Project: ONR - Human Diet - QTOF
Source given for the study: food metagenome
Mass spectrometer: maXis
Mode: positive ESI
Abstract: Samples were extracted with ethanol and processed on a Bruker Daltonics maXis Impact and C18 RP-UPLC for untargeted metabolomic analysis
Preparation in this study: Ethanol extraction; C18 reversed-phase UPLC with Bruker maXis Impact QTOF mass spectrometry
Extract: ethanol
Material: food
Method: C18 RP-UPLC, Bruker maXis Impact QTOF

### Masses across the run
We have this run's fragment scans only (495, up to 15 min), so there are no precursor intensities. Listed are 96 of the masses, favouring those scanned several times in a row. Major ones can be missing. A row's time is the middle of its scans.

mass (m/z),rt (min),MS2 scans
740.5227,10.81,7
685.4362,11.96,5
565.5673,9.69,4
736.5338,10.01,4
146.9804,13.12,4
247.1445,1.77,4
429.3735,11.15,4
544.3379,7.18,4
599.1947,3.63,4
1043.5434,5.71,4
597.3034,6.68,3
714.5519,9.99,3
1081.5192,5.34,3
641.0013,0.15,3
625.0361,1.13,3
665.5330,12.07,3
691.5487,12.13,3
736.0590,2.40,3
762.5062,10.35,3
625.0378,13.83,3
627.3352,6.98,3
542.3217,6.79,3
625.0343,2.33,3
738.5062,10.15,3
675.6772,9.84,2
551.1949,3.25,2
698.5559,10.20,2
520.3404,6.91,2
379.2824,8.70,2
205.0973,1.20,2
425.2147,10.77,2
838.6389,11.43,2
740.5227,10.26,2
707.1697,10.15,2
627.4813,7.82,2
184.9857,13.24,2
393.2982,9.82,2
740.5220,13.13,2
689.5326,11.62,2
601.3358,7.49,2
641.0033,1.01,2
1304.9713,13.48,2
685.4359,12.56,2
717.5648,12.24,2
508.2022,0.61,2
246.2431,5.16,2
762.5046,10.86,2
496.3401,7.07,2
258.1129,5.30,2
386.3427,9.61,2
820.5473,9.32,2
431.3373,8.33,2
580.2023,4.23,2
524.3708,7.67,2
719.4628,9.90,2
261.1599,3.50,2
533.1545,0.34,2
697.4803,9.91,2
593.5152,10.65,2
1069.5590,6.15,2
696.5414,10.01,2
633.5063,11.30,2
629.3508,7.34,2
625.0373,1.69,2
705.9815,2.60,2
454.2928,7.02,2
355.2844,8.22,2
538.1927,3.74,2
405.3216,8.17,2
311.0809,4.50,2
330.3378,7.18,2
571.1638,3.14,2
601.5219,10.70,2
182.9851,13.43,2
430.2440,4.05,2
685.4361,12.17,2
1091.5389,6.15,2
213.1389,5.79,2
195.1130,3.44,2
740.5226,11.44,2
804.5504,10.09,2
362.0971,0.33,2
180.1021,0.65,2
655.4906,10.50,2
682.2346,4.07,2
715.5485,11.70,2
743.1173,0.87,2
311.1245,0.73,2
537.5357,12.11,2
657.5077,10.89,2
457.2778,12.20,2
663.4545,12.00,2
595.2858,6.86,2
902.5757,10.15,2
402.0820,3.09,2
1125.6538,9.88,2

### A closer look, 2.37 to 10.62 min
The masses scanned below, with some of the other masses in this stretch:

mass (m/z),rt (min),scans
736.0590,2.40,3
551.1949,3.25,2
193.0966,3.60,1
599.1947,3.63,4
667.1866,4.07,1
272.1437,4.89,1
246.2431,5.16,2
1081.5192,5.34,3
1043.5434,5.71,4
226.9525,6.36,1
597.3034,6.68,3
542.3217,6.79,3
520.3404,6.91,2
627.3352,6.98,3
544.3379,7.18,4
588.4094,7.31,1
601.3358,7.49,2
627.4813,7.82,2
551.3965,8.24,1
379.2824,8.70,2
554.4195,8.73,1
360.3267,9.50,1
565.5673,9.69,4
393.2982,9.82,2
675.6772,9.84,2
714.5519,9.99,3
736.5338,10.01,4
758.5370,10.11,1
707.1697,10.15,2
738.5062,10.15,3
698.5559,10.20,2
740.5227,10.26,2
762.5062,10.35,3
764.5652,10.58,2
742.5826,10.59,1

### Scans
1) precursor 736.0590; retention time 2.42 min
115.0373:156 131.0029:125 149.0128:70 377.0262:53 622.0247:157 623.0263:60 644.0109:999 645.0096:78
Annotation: Tentative formulas, best first: C20H28NNaO25P+, score 0.16.

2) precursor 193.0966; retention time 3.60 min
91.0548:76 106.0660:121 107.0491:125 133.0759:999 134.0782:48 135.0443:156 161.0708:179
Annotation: Tentative formulas, best first: C10H13N2O2+, score 0.63. The first would be C10H12N2O2 as [M+H]+. Assuming C10H13N2O2+: fragments: 161.0708 C9H9N2O+, 135.0443 C8H7O2+, 133.0759 C8H9N2+, 107.0491 C7H7O+, 106.0660 C7H8N+, 91.0548 C7H7+. Precursor loses CH4O to 161.0708, C2H4O2 to 133.0759.

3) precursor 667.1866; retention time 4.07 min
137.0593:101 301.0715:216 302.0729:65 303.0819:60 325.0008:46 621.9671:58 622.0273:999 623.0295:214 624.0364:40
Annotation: Ion formula probably C30H35O17+. Some main peaks are unassigned, so the spectrum may be mixed.

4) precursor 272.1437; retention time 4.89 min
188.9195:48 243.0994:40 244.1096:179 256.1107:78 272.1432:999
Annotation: Ion formula probably C20H18N+. A better scan would help confirm this.

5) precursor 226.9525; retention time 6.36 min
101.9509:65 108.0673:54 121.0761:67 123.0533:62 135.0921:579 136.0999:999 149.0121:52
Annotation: Unknown.

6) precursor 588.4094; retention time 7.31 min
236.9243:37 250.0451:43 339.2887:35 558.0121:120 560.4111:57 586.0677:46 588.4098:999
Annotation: Composition C30H55N5NaO5+; not identified further. This ion alone may not settle the call.

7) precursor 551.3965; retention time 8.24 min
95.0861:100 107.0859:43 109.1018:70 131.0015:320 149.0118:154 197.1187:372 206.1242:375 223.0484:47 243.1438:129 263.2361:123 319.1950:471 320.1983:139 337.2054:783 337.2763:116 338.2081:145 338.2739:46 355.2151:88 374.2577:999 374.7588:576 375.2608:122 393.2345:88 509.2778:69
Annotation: Small ions: 109.1018 C8H13+, 95.0861 C7H11+.

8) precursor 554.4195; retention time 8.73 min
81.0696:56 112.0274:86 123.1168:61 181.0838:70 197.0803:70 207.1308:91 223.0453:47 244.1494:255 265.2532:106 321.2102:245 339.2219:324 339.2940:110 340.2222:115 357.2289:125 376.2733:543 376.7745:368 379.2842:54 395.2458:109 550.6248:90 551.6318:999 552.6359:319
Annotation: Small ions: 123.1168 C9H15+, 81.0696 C6H9+.

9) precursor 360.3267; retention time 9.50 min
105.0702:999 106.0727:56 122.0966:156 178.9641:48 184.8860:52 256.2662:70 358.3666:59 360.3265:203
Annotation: [M+H]+ of C24H41NO; probably C16 0 N-Acyl 2-phenylethylamine, CCCCCCCCCCCCCCCC(=O)NCCc1ccccc1 or a near isomer. Confidence 0.79. Likely class: Fatty Acyls.
Peak assignments:
105.0702 C8H9+
122.0966 C8H12N+
360.3265 C24H42NO+ (precursor)

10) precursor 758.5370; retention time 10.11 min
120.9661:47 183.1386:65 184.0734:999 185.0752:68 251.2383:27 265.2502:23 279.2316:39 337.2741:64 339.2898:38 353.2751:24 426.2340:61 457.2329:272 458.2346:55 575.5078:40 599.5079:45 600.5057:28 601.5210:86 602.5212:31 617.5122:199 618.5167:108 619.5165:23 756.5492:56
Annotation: Ion formula probably C41H77NO9P+. Confidence 0.86.
Peak assignments:
183.1386 C11H19O2+
184.0734 C5H15NO4P+
337.2741 C21H37O3+
601.5210 C39H69O4+
618.5167 C39H71O3P+•

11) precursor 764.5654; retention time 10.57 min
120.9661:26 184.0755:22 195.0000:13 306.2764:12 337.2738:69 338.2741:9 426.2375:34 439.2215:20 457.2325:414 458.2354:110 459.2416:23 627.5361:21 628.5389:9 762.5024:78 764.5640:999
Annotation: Composition C42H79NNaO9+; not identified further. This ion alone may not settle the call.

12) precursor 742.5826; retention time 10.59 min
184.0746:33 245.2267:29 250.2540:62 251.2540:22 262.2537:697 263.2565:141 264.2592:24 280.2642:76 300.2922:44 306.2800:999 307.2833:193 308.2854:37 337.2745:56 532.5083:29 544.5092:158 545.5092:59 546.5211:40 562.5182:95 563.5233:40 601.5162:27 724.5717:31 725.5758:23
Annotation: Tentatively the lipid HexCer 36:2;O3 (C42H79NO9, [M+H]+). Confidence 0.57.
Peak assignments:
250.2540 C17H32N+
262.2537 C18H32N+
280.2642 C18H34NO+
306.2800 C20H36NO+
337.2745 C21H37O3+
544.5092 C36H66NO2+
545.5092 C40H65+

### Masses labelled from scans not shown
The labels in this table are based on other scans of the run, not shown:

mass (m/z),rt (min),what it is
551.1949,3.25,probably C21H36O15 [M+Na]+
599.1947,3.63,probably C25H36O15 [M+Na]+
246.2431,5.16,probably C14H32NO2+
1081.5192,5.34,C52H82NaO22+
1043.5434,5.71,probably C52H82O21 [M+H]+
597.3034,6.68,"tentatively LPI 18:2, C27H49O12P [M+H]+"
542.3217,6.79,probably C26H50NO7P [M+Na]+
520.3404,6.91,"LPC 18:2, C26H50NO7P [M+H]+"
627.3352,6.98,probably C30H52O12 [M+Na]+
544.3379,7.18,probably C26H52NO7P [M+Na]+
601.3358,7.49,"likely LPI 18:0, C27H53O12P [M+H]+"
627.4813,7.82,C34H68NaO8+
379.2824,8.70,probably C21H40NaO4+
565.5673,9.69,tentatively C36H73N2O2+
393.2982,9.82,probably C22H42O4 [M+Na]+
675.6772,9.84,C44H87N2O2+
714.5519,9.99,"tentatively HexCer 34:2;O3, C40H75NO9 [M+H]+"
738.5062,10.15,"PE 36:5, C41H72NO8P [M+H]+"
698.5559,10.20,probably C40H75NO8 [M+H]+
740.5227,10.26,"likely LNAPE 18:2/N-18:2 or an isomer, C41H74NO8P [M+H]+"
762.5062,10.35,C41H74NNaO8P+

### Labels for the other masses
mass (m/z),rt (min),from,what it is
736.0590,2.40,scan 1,unknown
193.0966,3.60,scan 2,unknown
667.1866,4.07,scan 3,tentatively C30H35O17+ (the spectrum may be mixed)
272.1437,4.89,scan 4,tentatively C20H18N+
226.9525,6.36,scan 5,unknown
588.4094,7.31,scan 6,probably C30H55N5NaO5+
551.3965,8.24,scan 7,unknown
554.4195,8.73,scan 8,unknown
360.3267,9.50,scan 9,"likely C16 0 N-Acyl 2-phenylethylamine or an isomer, C24H41NO [M+H]+"
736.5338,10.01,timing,probably [M+Na]+ of the molecule that gives 714.5519 (tentatively HexCer 34:2;O3)
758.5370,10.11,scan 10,tentatively C41H77NO9P+
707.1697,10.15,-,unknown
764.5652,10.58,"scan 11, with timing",probably [M+Na]+ of the molecule that gives 742.5826 (tentatively HexCer 36:2;O3)
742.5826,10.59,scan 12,"tentatively HexCer 36:2;O3, C42H79NO9 [M+H]+"

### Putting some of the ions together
- At 9.99 min, 2 masses probably come from one molecule, tentatively HexCer 34:2;O3 (C40H75NO9): 714.5519 [M+H]+ and 736.5338 [M+Na]+.
- At 10.59 min, 2 masses probably come from one molecule, tentatively HexCer 36:2;O3 (C42H79NO9): 742.5826 [M+H]+ and 764.5652 [M+Na]+.